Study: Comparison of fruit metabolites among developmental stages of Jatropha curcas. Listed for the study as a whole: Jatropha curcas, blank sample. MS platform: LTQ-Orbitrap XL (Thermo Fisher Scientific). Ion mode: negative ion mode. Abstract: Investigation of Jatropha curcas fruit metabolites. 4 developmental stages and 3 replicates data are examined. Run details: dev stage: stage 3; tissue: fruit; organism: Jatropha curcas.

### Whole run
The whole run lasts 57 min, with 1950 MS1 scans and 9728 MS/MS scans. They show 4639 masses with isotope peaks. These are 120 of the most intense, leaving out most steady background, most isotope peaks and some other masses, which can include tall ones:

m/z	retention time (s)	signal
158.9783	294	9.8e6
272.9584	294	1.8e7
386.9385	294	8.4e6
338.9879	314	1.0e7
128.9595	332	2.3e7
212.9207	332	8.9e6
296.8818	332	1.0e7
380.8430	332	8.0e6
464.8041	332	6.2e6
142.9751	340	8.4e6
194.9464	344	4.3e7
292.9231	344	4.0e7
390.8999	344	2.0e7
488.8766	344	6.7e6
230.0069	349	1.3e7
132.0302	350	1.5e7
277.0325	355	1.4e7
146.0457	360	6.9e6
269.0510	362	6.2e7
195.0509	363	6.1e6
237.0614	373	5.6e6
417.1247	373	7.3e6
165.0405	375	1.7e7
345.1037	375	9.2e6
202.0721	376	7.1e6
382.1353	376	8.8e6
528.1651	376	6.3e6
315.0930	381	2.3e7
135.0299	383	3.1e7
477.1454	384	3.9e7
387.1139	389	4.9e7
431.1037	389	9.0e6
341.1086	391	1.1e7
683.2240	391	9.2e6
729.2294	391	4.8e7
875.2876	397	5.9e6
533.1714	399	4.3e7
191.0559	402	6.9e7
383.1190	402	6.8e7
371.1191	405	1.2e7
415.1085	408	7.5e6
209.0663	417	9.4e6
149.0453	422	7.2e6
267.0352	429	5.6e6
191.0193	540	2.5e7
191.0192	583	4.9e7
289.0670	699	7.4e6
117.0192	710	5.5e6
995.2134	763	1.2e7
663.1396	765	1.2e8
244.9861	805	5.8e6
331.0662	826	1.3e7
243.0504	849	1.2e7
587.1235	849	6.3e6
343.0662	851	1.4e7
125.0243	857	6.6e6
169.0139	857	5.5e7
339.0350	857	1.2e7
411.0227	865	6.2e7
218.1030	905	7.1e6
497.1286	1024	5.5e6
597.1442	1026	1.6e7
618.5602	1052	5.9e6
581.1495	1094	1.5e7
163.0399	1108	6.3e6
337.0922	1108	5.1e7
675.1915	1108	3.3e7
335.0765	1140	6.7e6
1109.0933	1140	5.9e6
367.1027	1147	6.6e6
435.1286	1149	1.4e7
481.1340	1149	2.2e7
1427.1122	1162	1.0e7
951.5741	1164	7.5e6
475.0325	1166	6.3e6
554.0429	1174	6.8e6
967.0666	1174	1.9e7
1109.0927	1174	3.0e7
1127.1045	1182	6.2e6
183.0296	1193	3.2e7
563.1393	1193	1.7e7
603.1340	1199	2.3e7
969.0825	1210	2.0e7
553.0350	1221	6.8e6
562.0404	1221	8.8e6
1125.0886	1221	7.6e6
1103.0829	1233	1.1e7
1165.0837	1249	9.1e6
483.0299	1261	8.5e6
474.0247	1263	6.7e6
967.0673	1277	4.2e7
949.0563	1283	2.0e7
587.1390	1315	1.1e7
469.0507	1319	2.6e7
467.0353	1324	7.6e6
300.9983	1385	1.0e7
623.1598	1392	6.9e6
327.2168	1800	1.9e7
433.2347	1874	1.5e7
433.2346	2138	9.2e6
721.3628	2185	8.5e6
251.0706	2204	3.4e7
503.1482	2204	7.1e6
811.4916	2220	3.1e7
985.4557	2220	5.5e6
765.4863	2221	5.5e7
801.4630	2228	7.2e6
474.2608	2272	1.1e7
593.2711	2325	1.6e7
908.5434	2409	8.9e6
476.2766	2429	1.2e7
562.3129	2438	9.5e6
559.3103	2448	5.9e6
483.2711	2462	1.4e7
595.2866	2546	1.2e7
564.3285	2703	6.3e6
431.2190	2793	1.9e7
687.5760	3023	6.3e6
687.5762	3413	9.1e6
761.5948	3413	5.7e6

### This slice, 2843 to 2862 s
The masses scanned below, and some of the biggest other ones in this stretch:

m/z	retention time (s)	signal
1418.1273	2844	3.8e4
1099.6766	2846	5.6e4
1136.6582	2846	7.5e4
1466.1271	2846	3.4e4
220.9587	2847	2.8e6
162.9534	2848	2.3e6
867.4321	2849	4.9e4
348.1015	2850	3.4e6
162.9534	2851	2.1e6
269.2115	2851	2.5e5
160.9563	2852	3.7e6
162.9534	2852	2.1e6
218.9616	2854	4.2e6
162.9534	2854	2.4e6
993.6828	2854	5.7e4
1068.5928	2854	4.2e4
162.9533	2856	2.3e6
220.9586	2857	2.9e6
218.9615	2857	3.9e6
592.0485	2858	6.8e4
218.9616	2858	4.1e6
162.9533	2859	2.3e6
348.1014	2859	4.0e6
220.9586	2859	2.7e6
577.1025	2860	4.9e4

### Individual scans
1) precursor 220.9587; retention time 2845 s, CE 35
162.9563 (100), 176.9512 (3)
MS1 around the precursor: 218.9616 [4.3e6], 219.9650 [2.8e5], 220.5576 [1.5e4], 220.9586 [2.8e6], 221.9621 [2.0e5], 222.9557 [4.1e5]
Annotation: Ion formula C8H5Cl2O3-; adduct and structure open. What was isolated is the M+2 isotope of that ion.

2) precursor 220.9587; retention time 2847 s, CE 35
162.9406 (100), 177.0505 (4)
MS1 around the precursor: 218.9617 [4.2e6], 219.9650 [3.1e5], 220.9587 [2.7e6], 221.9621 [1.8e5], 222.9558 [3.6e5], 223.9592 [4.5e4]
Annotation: Tentative composition C8H5Cl2O3-. What was isolated is the M+2 isotope of that ion.

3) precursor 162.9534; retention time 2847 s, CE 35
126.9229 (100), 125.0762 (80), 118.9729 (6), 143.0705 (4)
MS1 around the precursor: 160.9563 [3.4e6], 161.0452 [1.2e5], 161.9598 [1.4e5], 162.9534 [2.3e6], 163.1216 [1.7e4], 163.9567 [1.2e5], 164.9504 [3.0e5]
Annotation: Tentative composition C6H3Cl2O-. What was isolated is the M+2 isotope of that ion.

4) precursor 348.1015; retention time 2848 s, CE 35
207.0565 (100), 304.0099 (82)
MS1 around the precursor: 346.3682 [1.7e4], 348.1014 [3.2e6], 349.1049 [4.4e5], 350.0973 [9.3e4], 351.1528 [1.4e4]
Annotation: Tentatively Ampicillin, CC1(C)SC2C(NC(=O)C(N)c3ccccc3)C(=O)N2C1C(=O)O or a related isomer (C16H19N3O4S, [M-H]-). A better scan would help confirm this.
Fragment ions: 207.0565 = C13H7N2O-

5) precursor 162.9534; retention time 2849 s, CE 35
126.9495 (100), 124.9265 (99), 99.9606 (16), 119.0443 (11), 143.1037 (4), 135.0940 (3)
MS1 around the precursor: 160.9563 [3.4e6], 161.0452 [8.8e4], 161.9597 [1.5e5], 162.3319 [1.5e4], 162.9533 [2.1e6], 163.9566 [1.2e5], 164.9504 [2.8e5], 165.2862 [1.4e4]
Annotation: Likely inorganic or metal-containing ion.

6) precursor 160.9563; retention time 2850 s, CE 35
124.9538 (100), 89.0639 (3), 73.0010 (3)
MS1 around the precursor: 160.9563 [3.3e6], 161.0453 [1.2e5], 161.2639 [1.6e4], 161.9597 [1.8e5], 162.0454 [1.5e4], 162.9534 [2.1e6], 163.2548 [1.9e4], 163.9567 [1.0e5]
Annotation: Tentative composition C6H3Cl2O-. A better scan would help confirm this. Much of the strong signal is not assigned to this ion.

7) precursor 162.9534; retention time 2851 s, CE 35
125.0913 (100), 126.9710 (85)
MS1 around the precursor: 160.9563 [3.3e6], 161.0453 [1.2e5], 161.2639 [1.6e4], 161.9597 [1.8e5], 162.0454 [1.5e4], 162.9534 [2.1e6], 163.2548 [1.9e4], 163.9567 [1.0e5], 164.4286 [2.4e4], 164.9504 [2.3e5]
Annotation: Likely inorganic or metal-containing ion. A better scan would help confirm this.

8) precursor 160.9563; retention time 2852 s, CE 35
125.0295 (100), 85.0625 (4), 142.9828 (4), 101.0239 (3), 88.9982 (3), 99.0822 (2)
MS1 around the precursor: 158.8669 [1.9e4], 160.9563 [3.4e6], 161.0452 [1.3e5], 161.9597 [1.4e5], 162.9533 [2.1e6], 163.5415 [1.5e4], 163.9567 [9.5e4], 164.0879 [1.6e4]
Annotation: Tentative composition C6H3Cl2O-. A better scan would help confirm this. Much of the strong signal is not assigned to this ion.

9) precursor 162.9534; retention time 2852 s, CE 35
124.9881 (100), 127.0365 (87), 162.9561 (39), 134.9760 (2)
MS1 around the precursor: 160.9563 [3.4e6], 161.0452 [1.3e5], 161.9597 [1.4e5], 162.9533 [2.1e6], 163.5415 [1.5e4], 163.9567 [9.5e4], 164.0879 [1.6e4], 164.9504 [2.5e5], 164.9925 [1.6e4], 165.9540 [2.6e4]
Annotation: Likely inorganic or metal-containing ion. A better scan would help confirm this.

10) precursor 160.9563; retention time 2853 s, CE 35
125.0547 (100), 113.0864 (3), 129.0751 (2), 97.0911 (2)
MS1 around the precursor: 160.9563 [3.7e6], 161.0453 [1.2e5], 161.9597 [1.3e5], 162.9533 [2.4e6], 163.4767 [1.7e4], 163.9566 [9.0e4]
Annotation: Tentative composition C6H3Cl2O-. A better scan would help confirm this. Much of the strong signal is not assigned to this ion.

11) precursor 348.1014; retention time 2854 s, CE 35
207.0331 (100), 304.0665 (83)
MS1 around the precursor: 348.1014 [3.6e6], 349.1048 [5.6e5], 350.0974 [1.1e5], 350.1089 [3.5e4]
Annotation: Tentatively Ampicillin, CC1(C)SC2C(NC(=O)C(N)c3ccccc3)C(=O)N2C1C(=O)O or a related isomer (C16H19N3O4S, [M-H]-). A better scan would help confirm this.
Fragment ions: 304.0665 = C15H14NO4S- (loss of CH4N2)

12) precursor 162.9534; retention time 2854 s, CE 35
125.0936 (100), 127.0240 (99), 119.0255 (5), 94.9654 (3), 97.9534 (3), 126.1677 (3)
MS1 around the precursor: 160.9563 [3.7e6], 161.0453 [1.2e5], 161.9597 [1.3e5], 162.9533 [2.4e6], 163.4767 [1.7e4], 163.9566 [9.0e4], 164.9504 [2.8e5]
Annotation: Likely inorganic or metal-containing ion. A better scan would help confirm this.

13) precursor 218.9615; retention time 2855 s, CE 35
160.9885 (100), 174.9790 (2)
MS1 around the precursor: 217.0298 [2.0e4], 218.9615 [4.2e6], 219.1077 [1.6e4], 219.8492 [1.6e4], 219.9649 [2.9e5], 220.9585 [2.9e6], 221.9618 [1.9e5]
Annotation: Tentative composition C8H5Cl2O3-. Much of the strong signal is not assigned to this ion.

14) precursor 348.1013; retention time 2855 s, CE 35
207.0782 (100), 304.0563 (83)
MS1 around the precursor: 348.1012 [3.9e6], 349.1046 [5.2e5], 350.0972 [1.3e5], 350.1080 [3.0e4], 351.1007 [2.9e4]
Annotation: Tentatively Ampicillin, CC1(C)SC2C(NC(=O)C(N)c3ccccc3)C(=O)N2C1C(=O)O or a related isomer (C16H19N3O4S, [M-H]-). A better scan would help confirm this.
Fragment ions: 207.0782 = C10H11N2O3-

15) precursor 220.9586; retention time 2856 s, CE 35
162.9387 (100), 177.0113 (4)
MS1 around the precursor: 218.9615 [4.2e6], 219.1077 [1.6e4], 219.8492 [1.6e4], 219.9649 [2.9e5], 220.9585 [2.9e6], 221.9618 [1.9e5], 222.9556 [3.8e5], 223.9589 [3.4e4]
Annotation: Ion formula C8H5Cl2O3-; adduct and structure open. What was isolated is the M+2 isotope of that ion.

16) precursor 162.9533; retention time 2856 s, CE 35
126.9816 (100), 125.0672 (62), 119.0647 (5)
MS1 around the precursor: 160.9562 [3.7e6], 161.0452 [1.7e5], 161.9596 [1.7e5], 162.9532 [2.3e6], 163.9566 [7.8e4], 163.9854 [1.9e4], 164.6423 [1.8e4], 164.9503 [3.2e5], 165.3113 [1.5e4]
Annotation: Likely inorganic or metal-containing ion. A better scan would help confirm this.

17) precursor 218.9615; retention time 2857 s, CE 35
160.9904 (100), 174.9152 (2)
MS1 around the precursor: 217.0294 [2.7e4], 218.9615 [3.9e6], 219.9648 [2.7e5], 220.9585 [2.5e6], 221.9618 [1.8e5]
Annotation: Tentative composition C8H5Cl2O3-. A better scan would help confirm this. Much of the strong signal is not assigned to this ion.

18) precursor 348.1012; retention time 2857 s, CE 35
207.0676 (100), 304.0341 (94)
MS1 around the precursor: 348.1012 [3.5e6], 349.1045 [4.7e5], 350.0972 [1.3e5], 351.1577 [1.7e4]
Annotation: Tentatively Ampicillin, CC1(C)SC2C(NC(=O)C(N)c3ccccc3)C(=O)N2C1C(=O)O or a related isomer (C16H19N3O4S, [M-H]-). A better scan would help confirm this.

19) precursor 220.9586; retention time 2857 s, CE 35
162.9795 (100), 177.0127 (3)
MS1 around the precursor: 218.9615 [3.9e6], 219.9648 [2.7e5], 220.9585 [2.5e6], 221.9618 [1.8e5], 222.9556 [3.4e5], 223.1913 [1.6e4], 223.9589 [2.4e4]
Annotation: Tentative composition C8H5Cl2O3-. What was isolated is the M+2 isotope of that ion.

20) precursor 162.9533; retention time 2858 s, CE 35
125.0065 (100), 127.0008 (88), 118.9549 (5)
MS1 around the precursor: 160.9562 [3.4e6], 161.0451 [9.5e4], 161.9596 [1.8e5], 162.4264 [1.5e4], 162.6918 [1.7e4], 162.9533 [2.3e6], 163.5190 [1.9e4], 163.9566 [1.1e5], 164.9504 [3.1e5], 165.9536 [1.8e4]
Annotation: Likely inorganic or metal-containing ion. A better scan would help confirm this.

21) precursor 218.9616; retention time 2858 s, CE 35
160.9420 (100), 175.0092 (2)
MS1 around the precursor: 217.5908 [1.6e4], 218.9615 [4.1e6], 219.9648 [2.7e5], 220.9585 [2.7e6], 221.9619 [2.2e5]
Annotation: Ion formula C8H5Cl2O3-; adduct and structure open. A better scan would help confirm this. Much of the strong signal is not assigned to this ion.

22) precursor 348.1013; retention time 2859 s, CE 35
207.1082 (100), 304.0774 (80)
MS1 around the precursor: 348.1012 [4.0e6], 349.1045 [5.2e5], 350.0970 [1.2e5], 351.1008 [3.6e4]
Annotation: Tentative composition C16H18N3O4S-. A better scan would help confirm this.

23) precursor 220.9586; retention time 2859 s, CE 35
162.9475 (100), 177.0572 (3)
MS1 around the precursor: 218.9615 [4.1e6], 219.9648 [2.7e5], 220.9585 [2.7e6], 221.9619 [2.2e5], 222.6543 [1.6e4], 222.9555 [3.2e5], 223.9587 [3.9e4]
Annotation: Ion formula C8H5Cl2O3-; adduct and structure open. What was isolated is the M+2 isotope of that ion.

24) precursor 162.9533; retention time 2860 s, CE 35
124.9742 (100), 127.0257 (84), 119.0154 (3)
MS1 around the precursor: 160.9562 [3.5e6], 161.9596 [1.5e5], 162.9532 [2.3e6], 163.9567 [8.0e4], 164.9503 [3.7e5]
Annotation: Likely inorganic or metal-containing ion. A better scan would help confirm this.

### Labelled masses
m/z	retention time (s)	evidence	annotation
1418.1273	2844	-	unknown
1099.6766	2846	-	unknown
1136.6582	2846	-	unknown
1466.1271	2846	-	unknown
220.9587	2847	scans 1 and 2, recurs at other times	perhaps an isotope peak of C8H5Cl2O3- (perhaps background, or a peak's tail)
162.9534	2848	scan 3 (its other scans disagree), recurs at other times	perhaps an isotope peak of C6H3Cl2O- (perhaps background, or a peak's tail)
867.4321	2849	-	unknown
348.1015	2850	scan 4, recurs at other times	tentatively Ampicillin or an isomer, C16H19N3O4S [M-H]- (perhaps background, or a peak's tail)
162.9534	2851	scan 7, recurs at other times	probably an inorganic or metal-containing ion (perhaps background, or a peak's tail)
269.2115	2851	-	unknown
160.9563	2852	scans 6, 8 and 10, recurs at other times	tentatively C6H3Cl2O- (the spectrum may be mixed) (perhaps background, or a peak's tail)
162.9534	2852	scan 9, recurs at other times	probably an inorganic or metal-containing ion (perhaps background, or a peak's tail)
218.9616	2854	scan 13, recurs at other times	tentatively C8H5Cl2O3- (the spectrum may be mixed) (perhaps background, or a peak's tail)
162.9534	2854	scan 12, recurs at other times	probably an inorganic or metal-containing ion (perhaps background, or a peak's tail)
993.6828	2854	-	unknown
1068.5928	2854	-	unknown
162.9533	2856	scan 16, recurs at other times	probably an inorganic or metal-containing ion (perhaps background, or a peak's tail)
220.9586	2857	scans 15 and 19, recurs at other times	perhaps an isotope peak of C8H5Cl2O3- (perhaps background, or a peak's tail)
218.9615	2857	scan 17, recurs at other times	tentatively C8H5Cl2O3- (the spectrum may be mixed) (perhaps background, or a peak's tail)
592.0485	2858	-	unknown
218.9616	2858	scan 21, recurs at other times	probably C8H5Cl2O3- (the spectrum may be mixed) (perhaps background, or a peak's tail)
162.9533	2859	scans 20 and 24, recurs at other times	probably an inorganic or metal-containing ion (perhaps background, or a peak's tail)
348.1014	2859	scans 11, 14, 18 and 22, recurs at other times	tentatively Ampicillin or an isomer, C16H19N3O4S [M-H]- (perhaps background, or a peak's tail)
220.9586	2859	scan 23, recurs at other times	perhaps an isotope peak of C8H5Cl2O3- (perhaps background, or a peak's tail)
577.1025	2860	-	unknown